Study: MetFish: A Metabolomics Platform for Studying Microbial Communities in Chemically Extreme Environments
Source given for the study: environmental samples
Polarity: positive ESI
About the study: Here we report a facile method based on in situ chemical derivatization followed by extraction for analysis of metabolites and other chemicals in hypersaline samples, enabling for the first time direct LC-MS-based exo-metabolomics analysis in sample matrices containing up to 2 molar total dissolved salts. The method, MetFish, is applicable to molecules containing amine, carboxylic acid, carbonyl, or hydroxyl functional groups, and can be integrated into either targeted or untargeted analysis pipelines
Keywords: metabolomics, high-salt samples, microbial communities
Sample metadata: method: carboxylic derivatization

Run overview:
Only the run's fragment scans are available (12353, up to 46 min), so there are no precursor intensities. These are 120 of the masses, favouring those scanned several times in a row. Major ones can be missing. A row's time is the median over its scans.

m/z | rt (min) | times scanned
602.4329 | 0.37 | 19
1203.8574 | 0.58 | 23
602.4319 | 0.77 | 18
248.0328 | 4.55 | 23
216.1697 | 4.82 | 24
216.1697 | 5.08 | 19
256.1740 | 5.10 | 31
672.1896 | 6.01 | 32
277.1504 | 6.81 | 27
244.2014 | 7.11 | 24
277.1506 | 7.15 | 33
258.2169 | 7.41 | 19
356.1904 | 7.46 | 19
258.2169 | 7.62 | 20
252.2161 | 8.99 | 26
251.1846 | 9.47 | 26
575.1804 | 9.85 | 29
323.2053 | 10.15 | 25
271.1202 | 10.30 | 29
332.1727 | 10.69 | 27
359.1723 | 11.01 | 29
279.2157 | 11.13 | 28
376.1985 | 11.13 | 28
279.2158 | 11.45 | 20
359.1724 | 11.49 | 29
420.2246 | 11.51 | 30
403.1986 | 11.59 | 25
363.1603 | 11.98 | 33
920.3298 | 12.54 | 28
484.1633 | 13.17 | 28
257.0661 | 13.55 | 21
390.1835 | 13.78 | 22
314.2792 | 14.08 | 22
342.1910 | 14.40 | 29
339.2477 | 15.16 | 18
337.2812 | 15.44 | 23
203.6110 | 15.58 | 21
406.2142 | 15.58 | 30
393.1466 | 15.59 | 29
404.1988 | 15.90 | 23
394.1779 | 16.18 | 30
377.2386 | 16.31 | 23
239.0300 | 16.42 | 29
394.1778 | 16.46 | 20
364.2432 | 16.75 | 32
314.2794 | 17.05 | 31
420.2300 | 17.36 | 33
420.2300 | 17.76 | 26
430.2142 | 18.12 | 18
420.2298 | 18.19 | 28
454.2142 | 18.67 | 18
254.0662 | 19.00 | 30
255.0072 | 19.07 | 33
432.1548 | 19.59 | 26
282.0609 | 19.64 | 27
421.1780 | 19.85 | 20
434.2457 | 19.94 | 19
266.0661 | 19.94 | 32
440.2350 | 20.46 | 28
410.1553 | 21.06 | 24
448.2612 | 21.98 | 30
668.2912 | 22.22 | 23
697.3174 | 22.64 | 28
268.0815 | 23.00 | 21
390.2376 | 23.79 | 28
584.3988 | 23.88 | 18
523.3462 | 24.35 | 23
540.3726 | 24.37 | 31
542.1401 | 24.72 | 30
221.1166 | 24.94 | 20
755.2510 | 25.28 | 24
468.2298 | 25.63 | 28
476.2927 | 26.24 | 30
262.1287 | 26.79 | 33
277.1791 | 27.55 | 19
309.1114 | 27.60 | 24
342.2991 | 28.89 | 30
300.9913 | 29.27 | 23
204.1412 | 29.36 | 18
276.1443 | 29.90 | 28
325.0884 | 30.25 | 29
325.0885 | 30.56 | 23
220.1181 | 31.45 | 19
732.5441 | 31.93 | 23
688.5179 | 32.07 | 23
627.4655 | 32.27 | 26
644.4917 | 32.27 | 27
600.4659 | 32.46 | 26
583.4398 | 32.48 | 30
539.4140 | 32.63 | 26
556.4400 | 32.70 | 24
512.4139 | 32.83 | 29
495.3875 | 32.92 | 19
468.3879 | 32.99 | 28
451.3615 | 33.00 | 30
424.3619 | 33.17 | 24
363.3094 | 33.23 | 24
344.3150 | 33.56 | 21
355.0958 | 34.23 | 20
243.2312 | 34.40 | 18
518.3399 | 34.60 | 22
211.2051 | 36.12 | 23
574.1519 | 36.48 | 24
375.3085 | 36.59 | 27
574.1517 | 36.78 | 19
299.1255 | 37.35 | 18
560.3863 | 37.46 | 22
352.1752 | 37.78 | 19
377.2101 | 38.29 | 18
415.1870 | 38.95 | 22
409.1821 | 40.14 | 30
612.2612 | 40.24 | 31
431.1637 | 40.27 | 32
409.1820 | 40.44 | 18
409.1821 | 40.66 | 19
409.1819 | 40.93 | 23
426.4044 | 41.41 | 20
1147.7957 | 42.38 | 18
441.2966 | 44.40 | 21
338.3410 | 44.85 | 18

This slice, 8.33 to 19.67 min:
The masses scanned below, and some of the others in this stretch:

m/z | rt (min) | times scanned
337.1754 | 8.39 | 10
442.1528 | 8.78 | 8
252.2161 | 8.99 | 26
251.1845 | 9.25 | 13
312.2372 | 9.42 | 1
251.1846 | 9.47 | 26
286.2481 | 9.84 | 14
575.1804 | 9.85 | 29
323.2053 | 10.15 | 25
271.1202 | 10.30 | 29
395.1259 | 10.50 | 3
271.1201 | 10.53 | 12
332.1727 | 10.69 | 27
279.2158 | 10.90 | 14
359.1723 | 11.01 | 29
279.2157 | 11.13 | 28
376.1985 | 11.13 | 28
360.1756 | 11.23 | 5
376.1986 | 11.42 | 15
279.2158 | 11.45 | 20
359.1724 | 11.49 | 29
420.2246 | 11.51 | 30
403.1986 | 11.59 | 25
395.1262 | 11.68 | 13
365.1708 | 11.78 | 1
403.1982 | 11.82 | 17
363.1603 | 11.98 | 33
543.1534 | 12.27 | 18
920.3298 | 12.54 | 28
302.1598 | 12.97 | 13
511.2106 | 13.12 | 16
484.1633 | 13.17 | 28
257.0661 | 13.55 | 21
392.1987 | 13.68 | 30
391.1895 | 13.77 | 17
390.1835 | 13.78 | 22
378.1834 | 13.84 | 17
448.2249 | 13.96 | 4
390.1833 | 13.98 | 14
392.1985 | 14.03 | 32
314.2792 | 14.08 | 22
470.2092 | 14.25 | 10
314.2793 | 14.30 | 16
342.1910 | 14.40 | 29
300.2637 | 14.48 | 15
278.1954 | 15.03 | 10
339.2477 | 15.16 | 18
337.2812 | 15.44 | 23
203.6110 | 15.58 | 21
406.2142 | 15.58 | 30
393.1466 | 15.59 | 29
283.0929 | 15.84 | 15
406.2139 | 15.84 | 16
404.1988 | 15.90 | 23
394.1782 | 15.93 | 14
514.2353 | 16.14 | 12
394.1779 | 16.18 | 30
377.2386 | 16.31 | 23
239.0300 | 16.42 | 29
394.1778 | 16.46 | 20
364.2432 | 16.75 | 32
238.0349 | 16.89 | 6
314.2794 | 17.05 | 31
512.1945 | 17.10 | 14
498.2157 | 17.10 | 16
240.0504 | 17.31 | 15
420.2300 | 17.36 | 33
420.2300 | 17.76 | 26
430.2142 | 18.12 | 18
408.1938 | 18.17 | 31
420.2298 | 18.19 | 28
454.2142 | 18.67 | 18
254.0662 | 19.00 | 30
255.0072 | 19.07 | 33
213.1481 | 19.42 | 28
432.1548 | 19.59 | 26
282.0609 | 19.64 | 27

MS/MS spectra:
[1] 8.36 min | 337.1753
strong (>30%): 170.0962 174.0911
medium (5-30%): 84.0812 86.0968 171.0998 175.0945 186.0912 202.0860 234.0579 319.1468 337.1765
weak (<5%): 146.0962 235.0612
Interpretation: [M+H]+ of C17H25N3O2S, probably Dansylcadaverine, CN(C)c1cccc2c(S(=O)(=O)NCCCCCN)cccc12. What was isolated is the M+1 isotope of that ion. Confidence 0.78.

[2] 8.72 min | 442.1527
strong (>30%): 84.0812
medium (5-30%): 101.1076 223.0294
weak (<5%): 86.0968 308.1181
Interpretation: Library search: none. Tentative formulas, best first: C21H24N5O4S+, score 0.44. Small ions: 101.1076 C5H13N2+, 84.0812 C5H10N+. Possible markers: 84.0812 (lysine or pipecolate immonium).

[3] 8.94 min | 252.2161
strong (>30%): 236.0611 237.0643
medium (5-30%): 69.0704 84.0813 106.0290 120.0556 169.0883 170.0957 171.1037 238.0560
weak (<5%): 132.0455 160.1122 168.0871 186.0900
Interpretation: Composition C12H30NO4+; not identified further. A better scan would help confirm this.

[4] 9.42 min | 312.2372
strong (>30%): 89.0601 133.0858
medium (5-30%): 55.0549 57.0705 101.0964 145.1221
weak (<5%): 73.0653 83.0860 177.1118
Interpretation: [M+NH4]+ of C14H30O6, probably 2-[2-[2-[2-(2-butoxyethoxy)ethoxy]ethoxy]ethoxy]ethanol, CCCCOCCOCCOCCOCCOCCO. Confidence 0.75.
Candidates for C14H30O6 [M+NH4]+, with the chance of each: 2-[2-[2-[2-(2-butoxyethoxy)ethoxy]ethoxy]ethoxy]ethanol, CCCCOCCOCCOCCOCCOCCO: 0.75; something else: 0.25
Fragment ions: 55.0549 C4H7+; 57.0705 C4H9+; 73.0653 C4H9O+; 83.0860 C6H11+; 89.0601 C4H9O2+; 101.0964 C6H13O+; 133.0858 C6H13O3+; 145.1221 C8H17O2+

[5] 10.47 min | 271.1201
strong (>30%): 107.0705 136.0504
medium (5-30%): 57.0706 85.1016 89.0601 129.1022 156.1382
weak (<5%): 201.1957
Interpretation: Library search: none. Formula: undetermined. Small ions: 156.1382 C9H18NO+, 136.0504 C6H6N3O+, 129.1022 C6H13N2O+, 107.0705 C4H11O3+, 89.0601 C4H9O2+, 85.1016 C6H13+. Possible markers: 89.0601 (polyethylene glycol unit).

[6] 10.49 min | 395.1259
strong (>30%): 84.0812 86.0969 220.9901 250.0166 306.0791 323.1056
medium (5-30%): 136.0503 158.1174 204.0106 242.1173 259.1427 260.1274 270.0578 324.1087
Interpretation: Likely formula C18H22N2O6S ([M+H]+, ion C18H23N2O6S+). Confidence 0.92. Likely class: Naphthalenes.
Fragment ions: 84.0812 C5H10N+; 86.0969 C5H12N+; 158.1174 C8H16NO2+; 242.1173 C15H16NO2+ (C3H7NO4S lost); 250.0166 C11H8NO4S+ (C7H15NO2 lost); 306.0791 C15H16NO4S+ (C3H7NO2 lost)

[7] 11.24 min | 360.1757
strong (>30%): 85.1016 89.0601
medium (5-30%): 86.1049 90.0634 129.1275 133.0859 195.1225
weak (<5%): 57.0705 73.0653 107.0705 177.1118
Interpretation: [M+H]+ of C14H30O8S; best candidate, uncertain: CCCCCCOCCOCCOCCOCCOS(=O)(=O)O. What was isolated is the M+1 isotope of that ion. Confidence 0.69.

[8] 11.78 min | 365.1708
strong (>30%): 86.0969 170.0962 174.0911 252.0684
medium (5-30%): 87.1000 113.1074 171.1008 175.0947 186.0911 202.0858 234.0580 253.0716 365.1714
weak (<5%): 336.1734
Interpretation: Likely formula C18H25N3O3S ([M+H]+, ion C18H26N3O3S+). What was isolated is the M+1 isotope of that ion. Confidence 0.85.

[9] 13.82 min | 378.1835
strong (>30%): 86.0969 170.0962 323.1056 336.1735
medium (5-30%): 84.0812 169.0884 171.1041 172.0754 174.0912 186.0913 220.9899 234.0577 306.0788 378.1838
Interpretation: Likely formula C19H27N3O3S ([M+H]+, ion C19H28N3O3S+). Confidence 0.96.
Candidates for C19H27N3O3S [M+H]+, with the chance of each: CC(=O)NCCCCCNS(=O)(=O)c1cccc2c(N(C)C)cccc12 (in silico): 0.22; something else: 0.78
Fragment ions: 84.0812 C5H10N+; 86.0969 C5H12N+; 169.0884 C12H11N+•; 170.0962 C12H12N+; 171.1041 C12H13N+•; 172.0754 C11H10NO+; 174.0912 C11H12NO+; 186.0913 C12H12NO+ (C7H16N2O2S lost); 378.1838 C19H28N3O3S+ (precursor)

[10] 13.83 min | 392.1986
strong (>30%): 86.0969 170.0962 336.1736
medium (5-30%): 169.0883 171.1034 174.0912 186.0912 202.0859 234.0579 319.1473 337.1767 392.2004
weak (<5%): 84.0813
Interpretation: Likely formula C20H29N3O3S ([M+H]+, ion C20H30N3O3S+). Confidence 1.00.
Candidates for C20H29N3O3S [M+H]+, with the chance of each: CCC(=O)NCCCCCNS(=O)(=O)c1cccc2c(N(C)C)cccc12 (in silico): 0.21; something else: 0.79
Fragment ions: 84.0813 C5H10N+; 86.0969 C5H12N+; 170.0962 C12H12N+; 174.0912 C11H12NO+; 186.0912 C12H12NO+; 202.0859 C12H12NO2+ (C8H18N2OS lost); 234.0579 C12H12NO2S+ (C8H18N2O lost); 319.1473 C17H23N2O2S+ (C3H7NO lost); 392.2004 C20H30N3O3S+ (precursor)

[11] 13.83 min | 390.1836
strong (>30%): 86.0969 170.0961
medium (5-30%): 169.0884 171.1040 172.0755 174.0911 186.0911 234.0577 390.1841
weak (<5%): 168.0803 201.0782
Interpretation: Likely formula C20H27N3O3S ([M+H]+, ion C20H28N3O3S+). Confidence 0.98.
Candidates for C20H27N3O3S [M+H]+, with the chance of each: C=CC(=O)NCCCCCNS(=O)(=O)c1cccc2c(N(C)C)cccc12 (in silico): 0.21; something else: 0.79
Fragment ions: 86.0969 C5H12N+; 169.0884 C12H11N+•; 170.0961 C12H12N+; 171.1040 C12H13N+•; 172.0755 C11H10NO+; 174.0911 C11H12NO+; 186.0911 C12H12NO+; 390.1841 C20H28N3O3S+ (precursor)

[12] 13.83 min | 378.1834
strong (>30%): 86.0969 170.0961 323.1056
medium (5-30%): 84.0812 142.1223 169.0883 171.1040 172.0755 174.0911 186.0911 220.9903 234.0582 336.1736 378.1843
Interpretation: Likely formula C19H27N3O3S ([M+H]+, ion C19H28N3O3S+). Confidence 0.93.
Candidates for C19H27N3O3S [M+H]+, with the chance of each: CC(=O)NCCCCCNS(=O)(=O)c1cccc2c(N(C)C)cccc12 (in silico): 0.22; something else: 0.78
Fragment ions: 84.0812 C5H10N+; 86.0969 C5H12N+; 142.1223 C8H16NO+; 169.0883 C12H11N+•; 170.0961 C12H12N+; 171.1040 C12H13N+•; 172.0755 C11H10NO+; 174.0911 C11H12NO+; 186.0911 C12H12NO+ (C7H16N2O2S lost); 234.0582 C12H12NO2S+ (C7H16N2O lost); 378.1843 C19H28N3O3S+ (precursor)

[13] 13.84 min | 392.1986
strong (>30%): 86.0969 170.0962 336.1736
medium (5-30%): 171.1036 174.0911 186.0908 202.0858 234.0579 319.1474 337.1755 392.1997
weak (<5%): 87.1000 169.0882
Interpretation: Likely formula C20H29N3O3S ([M+H]+, ion C20H30N3O3S+). Confidence 1.00.
Candidates for C20H29N3O3S [M+H]+, with the chance of each: CCC(=O)NCCCCCNS(=O)(=O)c1cccc2c(N(C)C)cccc12 (in silico): 0.21; something else: 0.79
Fragment ions: 86.0969 C5H12N+; 170.0962 C12H12N+; 174.0911 C11H12NO+; 186.0908 C12H12NO+; 202.0858 C12H12NO2+ (C8H18N2OS lost); 234.0579 C12H12NO2S+ (C8H18N2O lost); 319.1474 C17H23N2O2S+ (C3H7NO lost); 392.1997 C20H30N3O3S+ (precursor)

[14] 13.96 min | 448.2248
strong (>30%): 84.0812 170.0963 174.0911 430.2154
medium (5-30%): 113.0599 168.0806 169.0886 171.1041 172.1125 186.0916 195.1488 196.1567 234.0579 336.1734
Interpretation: Likely formula C23H33N3O4S ([M+H]+, ion C23H34N3O4S+). Confidence 0.99.
Candidates for C23H33N3O4S [M+H]+, with the chance of each: CC(=O)CCCC(=O)NCCCCCNS(=O)(=O)c1cccc2c(N(C)C)cccc12 (in silico): 0.21; something else: 0.79
Fragment ions: 84.0812 C5H10N+; 113.0599 C6H9O2+; 169.0886 C12H11N+•; 170.0963 C12H12N+; 171.1041 C12H13N+•; 172.1125 C12H14N+; 174.0911 C11H12NO+; 186.0916 C12H12NO+; 195.1488 C11H19N2O+; 234.0579 C12H12NO2S+; 336.1734 C22H24O3+•; 430.2154 C23H32N3O3S+ (H2O lost)

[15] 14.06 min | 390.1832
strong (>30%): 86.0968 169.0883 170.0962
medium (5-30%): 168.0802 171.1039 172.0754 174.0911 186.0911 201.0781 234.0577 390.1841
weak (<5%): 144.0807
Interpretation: Likely formula C20H27N3O3S ([M+H]+, ion C20H28N3O3S+). Confidence 0.98. Likely class: Naphthalenes.
Candidates for C20H27N3O3S [M+H]+, with the chance of each: C=CC(=O)NCCCCCNS(=O)(=O)c1cccc2c(N(C)C)cccc12 (in silico): 0.21; something else: 0.79
Fragment ions: 86.0968 C5H12N+; 144.0807 C10H10N+; 169.0883 C12H11N+•; 170.0962 C12H12N+; 171.1039 C12H13N+•; 172.0754 C11H10NO+; 174.0911 C11H12NO+; 186.0911 C12H12NO+; 390.1841 C20H28N3O3S+ (precursor)

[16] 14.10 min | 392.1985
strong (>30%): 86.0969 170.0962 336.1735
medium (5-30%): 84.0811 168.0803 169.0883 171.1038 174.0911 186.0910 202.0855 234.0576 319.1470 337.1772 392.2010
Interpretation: Likely formula C20H29N3O3S ([M+H]+, ion C20H30N3O3S+). Confidence 1.00.
Candidates for C20H29N3O3S [M+H]+, with the chance of each: CCC(=O)NCCCCCNS(=O)(=O)c1cccc2c(N(C)C)cccc12 (in silico): 0.21; something else: 0.79
Fragment ions: 84.0811 C5H10N+; 86.0969 C5H12N+; 170.0962 C12H12N+; 171.1038 C12H13N+•; 174.0911 C11H12NO+; 186.0910 C12H12NO+; 392.2010 C20H30N3O3S+ (precursor)

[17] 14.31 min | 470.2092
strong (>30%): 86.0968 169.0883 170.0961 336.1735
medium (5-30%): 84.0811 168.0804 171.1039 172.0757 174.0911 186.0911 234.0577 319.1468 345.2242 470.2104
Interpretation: Likely formula C25H31N3O4S ([M+H]+, ion C25H32N3O4S+). Confidence 0.97.
Candidates for C25H31N3O4S [M+H]+, with the chance of each: CN(C)c1cccc2c(S(=O)(=O)NCCCCCNC(=O)Cc3ccc(O)cc3)cccc12 (in silico): 0.20; something else: 0.80
Fragment ions: 84.0811 C5H10N+; 86.0968 C5H12N+; 169.0883 C12H11N+•; 170.0961 C12H12N+; 171.1039 C12H13N+•; 172.0757 C11H10NO+; 174.0911 C11H12NO+; 186.0911 C12H12NO+; 336.1735 C22H24O3+•; 470.2104 C25H32N3O4S+ (precursor)

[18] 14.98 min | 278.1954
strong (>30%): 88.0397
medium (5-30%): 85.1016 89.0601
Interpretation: Composition C13H28NO5+; not identified further. Confidence 0.97.
Fragment ions: 85.1016 C6H13+ (C7H15NO5 lost); 88.0397 C3H6NO2+ (C10H22O3 lost); 89.0601 C4H9O2+ (C9H19NO3 lost)

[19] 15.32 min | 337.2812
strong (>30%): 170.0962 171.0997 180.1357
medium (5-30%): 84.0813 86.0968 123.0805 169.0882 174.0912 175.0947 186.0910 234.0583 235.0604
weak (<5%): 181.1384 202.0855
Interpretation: Composition C18H38N2NaO2+; not identified further. Confidence 0.97.
Fragment ions: 84.0813 C5H10N+; 86.0968 C5H12N+; 123.0805 C8H11O+; 180.1357 C9H19NNaO+ (C9H19NO lost)

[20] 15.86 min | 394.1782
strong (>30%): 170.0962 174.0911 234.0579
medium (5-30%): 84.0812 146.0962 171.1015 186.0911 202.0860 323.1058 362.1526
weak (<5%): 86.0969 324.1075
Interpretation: Likely formula C19H27N3O4S ([M+H]+, ion C19H28N3O4S+). Confidence 0.91.
Candidates for C19H27N3O4S [M+H]+, with the chance of each: COC(=O)NCCCCCNS(=O)(=O)c1cccc2c(N(C)C)cccc12 (in silico): 0.13; something else: 0.87
Fragment ions: 84.0812 C5H10N+; 86.0969 C5H12N+; 146.0962 C10H12N+; 170.0962 C12H12N+; 174.0911 C11H12NO+; 186.0911 C12H12NO+; 202.0860 C12H12NO2+ (C7H16N2O2S lost); 234.0579 C12H12NO2S+ (C7H16N2O2 lost); 323.1058 C15H19N2O4S+ (C4H9N lost)

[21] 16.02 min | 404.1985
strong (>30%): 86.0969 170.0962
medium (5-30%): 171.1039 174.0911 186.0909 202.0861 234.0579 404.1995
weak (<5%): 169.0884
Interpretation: Likely formula C21H29N3O3S ([M+H]+, ion C21H30N3O3S+). Confidence 0.94.
Candidates for C21H29N3O3S [M+H]+, with the chance of each: CN(C)c1cccc2c(S(=O)(=O)NCCCCCNC(=O)C3CC3)cccc12 (in silico): 0.15; something else: 0.85
Fragment ions: 86.0969 C5H12N+; 170.0962 C12H12N+; 171.1039 C12H13N+•; 174.0911 C11H12NO+; 186.0909 C12H12NO+; 202.0861 C12H12NO2+; 234.0579 C12H12NO2S+ (C9H18N2O lost); 404.1995 C21H30N3O3S+ (precursor)

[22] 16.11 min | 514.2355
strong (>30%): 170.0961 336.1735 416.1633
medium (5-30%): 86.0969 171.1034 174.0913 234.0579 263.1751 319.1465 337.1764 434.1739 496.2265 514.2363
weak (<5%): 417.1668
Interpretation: Likely formula C27H35N3O5S ([M+H]+, ion C27H36N3O5S+). Confidence 0.94.
Fragment ions: 86.0969 C5H12N+; 170.0961 C12H12N+; 174.0913 C11H12NO+; 234.0579 C12H12NO2S+; 263.1751 C15H23N2O2+; 336.1735 C22H24O3+•; 496.2265 C27H34N3O4S+ (H2O lost); 514.2363 C27H36N3O5S+ (precursor)

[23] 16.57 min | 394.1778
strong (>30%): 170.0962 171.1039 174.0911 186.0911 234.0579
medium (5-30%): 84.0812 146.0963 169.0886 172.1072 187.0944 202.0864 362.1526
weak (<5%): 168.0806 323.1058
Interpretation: Likely formula C19H27N3O4S ([M+H]+, ion C19H28N3O4S+). Confidence 0.92.
Candidates for C19H27N3O4S [M+H]+, with the chance of each: COC(=O)NCCCCCNS(=O)(=O)c1cccc2c(N(C)C)cccc12 (in silico): 0.13; something else: 0.87
Fragment ions: 84.0812 C5H10N+; 146.0963 C10H12N+; 170.0962 C12H12N+; 171.1039 C12H13N+•; 174.0911 C11H12NO+; 186.0911 C12H12NO+; 202.0864 C12H12NO2+ (C7H16N2O2S lost); 234.0579 C12H12NO2S+ (C7H16N2O2 lost); 323.1058 C15H19N2O4S+ (C4H9N lost)

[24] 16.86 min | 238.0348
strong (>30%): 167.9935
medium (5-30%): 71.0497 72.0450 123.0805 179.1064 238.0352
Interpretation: Likely formula C11H11NOS2 ([M+H]+, ion C11H12NOS2+). Confidence 0.81.
Fragment ions: 71.0497 C4H7O+ (C7H5NS2 lost); 72.0450 C3H6NO+ (C8H6S2 lost); 167.9935 C7H6NS2+ (C4H6O lost); 238.0352 C11H12NOS2+ (precursor)

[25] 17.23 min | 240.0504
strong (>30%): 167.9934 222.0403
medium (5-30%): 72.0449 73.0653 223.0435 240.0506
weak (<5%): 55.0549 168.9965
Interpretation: Likely formula C11H13NOS2 ([M+H]+, ion C11H14NOS2+). Confidence 0.99.
Candidates for C11H13NOS2 [M+H]+, with the chance of each: 3-(1,3-benzothiazol-2-ylsulfanyl)butan-2-ol, CC(O)C(C)Sc1nc2ccccc2s1: 0.23; 1-(1,3-benzothiazol-2-ylsulfanyl)butan-2-ol, CCC(O)CSc1nc2ccccc2s1: 0.16; 4-(1,3-benzothiazol-2-ylsulfanyl)butan-2-ol, CC(O)CCSc1nc2ccccc2s1: 0.05; something else: 0.56
Fragment ions: 55.0549 C4H7+ (C7H7NOS2 lost); 72.0449 C3H6NO+ (C8H8S2 lost); 73.0653 C4H9O+ (C7H5NS2 lost); 167.9934 C7H6NS2+ (C4H8O lost); 222.0403 C11H12NS2+ (H2O lost); 240.0506 C11H14NOS2+ (precursor)

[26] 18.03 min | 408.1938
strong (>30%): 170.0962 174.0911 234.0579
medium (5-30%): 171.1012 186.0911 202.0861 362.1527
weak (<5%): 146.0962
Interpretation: Likely formula C20H29N3O4S ([M+H]+, ion C20H30N3O4S+). Confidence 0.94.
Candidates for C20H29N3O4S [M+H]+, with the chance of each: CCOC(=O)NCCCCCNS(=O)(=O)c1cccc2c(N(C)C)cccc12 (in silico): 0.16; something else: 0.84
Fragment ions: 146.0962 C10H12N+; 170.0962 C12H12N+; 174.0911 C11H12NO+; 186.0911 C12H12NO+; 202.0861 C12H12NO2+; 234.0579 C12H12NO2S+ (C8H18N2O2 lost)

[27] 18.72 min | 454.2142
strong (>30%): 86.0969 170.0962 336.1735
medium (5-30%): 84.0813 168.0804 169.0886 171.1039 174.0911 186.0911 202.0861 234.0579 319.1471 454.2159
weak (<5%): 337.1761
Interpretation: Likely formula C25H31N3O3S ([M+H]+, ion C25H32N3O3S+). Confidence 0.99.
Candidates for C25H31N3O3S [M+H]+, with the chance of each: CN(C)c1cccc2c(S(=O)(=O)NCCCCCNC(=O)Cc3ccccc3)cccc12 (in silico): 0.22; something else: 0.78
Fragment ions: 84.0813 C5H10N+; 86.0969 C5H12N+; 169.0886 C12H11N+•; 170.0962 C12H12N+; 171.1039 C12H13N+•; 174.0911 C11H12NO+; 186.0911 C12H12NO+; 202.0861 C12H12NO2+; 234.0579 C12H12NO2S+; 336.1735 C22H24O3+•; 454.2159 C25H32N3O3S+ (precursor)

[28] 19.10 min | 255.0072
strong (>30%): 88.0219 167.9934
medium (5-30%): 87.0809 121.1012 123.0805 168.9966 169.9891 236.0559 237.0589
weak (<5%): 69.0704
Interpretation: Likely formula C10H10N2S3 ([M+H]+, ion C10H11N2S3+). Confidence 0.91.
Candidates for C10H10N2S3 [M+H]+, with the chance of each: 1,3-benzothiazol-2-yl N,N-dimethylcarbamodithioate, CN(C)C(=S)Sc1nc2ccccc2s1: 0.26; c1ccc2sc(SC3NCCS3)nc2c1 (in silico): 0.03; something else: 0.71
Fragment ions: 88.0219 C3H6NS+ (C7H5NS2 lost); 167.9934 C7H6NS2+ (C3H5NS lost)

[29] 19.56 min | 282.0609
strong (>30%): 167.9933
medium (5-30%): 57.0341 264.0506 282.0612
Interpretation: Likely formula C13H15NO2S2 ([M+H]+, ion C13H16NO2S2+). Confidence 0.94. Likely class: Benzothiazoles.
Fragment ions: 57.0341 C3H5O+; 167.9933 C7H6NS2+ (C6H10O2 lost); 282.0612 C13H16NO2S2+ (precursor)

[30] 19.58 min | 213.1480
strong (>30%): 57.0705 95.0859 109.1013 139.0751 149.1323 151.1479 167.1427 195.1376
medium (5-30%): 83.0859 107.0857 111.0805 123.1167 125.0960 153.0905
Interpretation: Likely formula C12H20O3 ([M+H]+, ion C12H21O3+). Confidence 0.94.
Fragment ions: 57.0705 C4H9+ (C8H12O3 lost); 83.0859 C6H11+ (C6H10O3 lost); 95.0859 C7H11+ (C5H10O3 lost); 107.0857 C8H11+ (C4H10O3 lost); 109.1013 C8H13+ (C4H8O3 lost); 111.0805 C7H11O+ (C5H10O2 lost); 123.1167 C9H15+ (C3H6O3 lost); 125.0960 C8H13O+ (C4H8O2 lost); 139.0751 C8H11O2+ (C4H10O lost); 149.1323 C11H17+ (CH2O2 + H2O lost); 151.1479 C11H19+ (CH2O3 lost); 153.0905 C9H13O2+ (C3H8O lost); 167.1427 C11H19O+ (CH2O2 lost); 195.1376 C12H19O2+ (H2O lost)

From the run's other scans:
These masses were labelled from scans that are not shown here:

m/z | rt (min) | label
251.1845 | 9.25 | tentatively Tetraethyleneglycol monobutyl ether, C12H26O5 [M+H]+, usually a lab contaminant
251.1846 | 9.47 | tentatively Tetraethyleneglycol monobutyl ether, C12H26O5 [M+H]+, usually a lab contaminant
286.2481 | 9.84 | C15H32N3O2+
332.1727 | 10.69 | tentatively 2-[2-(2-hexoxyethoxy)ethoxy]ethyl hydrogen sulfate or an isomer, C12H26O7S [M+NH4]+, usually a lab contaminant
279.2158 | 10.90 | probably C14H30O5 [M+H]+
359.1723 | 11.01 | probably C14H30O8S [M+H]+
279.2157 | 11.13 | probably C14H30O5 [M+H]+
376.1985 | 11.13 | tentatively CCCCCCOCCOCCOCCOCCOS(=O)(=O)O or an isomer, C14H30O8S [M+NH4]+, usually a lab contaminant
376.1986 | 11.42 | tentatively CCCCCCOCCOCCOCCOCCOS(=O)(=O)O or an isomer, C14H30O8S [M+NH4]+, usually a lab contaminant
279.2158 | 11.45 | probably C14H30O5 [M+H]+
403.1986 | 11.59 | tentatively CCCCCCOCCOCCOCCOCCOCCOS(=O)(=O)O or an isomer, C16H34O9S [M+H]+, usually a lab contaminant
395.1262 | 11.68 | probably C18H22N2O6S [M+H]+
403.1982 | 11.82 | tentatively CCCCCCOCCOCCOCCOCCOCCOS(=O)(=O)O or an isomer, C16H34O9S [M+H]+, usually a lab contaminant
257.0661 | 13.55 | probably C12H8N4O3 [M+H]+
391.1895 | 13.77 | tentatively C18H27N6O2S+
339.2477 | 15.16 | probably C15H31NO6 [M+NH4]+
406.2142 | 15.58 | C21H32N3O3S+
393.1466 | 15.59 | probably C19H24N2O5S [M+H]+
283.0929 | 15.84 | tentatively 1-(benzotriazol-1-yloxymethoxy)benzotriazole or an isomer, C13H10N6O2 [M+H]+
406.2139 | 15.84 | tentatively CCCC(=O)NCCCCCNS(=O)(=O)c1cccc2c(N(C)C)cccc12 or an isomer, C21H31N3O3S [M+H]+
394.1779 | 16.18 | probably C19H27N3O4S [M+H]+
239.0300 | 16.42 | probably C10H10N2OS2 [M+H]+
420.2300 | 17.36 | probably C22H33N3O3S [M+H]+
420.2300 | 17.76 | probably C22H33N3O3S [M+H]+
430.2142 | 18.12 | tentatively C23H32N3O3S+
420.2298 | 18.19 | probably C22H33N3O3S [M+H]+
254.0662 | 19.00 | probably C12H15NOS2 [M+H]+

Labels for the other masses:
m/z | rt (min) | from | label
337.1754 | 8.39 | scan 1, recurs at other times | perhaps an isotope peak of C17H26N3O2S+ (perhaps background, or a peak's tail)
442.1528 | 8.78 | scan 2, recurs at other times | unknown (perhaps background, or a peak's tail)
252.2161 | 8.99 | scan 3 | probably C12H30NO4+
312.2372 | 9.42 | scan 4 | likely 2-[2-[2-[2-(2-butoxyethoxy)ethoxy]ethoxy]ethoxy]ethanol, C14H30O6 [M+NH4]+, usually a lab contaminant
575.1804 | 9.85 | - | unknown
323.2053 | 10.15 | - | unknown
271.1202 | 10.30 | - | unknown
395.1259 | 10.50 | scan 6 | probably C18H22N2O6S [M+H]+
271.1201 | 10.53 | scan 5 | unknown
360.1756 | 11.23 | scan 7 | perhaps an isotope peak of C14H31O8S+
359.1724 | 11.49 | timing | probably [M+H]+ of the molecule that gives 376.1986 (tentatively CCCCCCOCCOCCOCCOCCOS(=O)(=O)O or an isomer), usually a lab contaminant
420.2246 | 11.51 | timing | probably [M+NH4]+ of the molecule that gives 403.1986 (tentatively CCCCCCOCCOCCOCCOCCOCCOS(=O)(=O)O or an isomer), usually a lab contaminant
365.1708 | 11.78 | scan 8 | perhaps an isotope peak of C18H26N3O3S+
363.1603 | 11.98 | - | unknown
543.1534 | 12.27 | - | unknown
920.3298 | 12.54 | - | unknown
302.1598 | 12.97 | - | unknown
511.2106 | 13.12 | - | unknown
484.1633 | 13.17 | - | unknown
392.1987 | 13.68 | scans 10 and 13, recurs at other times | probably C20H29N3O3S [M+H]+ (perhaps background, or a peak's tail)
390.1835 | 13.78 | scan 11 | probably C20H27N3O3S [M+H]+
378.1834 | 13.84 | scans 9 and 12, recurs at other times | probably C19H27N3O3S [M+H]+ (perhaps background, or a peak's tail)
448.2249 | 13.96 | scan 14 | probably C23H33N3O4S [M+H]+
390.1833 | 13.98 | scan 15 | probably C20H27N3O3S [M+H]+
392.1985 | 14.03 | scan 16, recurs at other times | probably C20H29N3O3S [M+H]+ (perhaps background, or a peak's tail)
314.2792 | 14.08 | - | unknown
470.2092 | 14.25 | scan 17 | probably C25H31N3O4S [M+H]+
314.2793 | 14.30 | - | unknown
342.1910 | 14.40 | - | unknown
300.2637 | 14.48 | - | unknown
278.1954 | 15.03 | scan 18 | C13H28NO5+
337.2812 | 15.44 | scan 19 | C18H38N2NaO2+
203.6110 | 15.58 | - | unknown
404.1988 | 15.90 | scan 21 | probably C21H29N3O3S [M+H]+
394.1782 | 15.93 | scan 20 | probably C19H27N3O4S [M+H]+
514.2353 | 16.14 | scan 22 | probably C27H35N3O5S [M+H]+
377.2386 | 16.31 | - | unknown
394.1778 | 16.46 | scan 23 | probably C19H27N3O4S [M+H]+
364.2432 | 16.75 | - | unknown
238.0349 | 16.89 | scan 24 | probably C11H11NOS2 [M+H]+
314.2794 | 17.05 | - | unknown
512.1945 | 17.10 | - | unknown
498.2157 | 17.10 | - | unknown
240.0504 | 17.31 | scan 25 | probably C11H13NOS2 [M+H]+
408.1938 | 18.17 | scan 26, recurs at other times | probably C20H29N3O4S [M+H]+ (perhaps background, or a peak's tail)
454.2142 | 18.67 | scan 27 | probably C25H31N3O3S [M+H]+
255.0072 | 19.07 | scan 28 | probably C10H10N2S3 [M+H]+
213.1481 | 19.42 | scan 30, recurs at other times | probably C12H20O3 [M+H]+ (perhaps background, or a peak's tail)
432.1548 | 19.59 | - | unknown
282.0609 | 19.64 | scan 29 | probably C13H15NO2S2 [M+H]+

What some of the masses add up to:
- At 11.42 min, 2 masses probably come from one molecule, tentatively CCCCCCOCCOCCOCCOCCOS(=O)(=O)O or an isomer (C14H30O8S), usually a lab contaminant: 376.1986 [M+NH4]+ and 359.1724 [M+H]+.
- At 11.59 min, 2 masses probably come from one molecule, tentatively CCCCCCOCCOCCOCCOCCOCCOS(=O)(=O)O or an isomer (C16H34O9S), usually a lab contaminant: 403.1986 [M+H]+ and 420.2246 [M+NH4]+.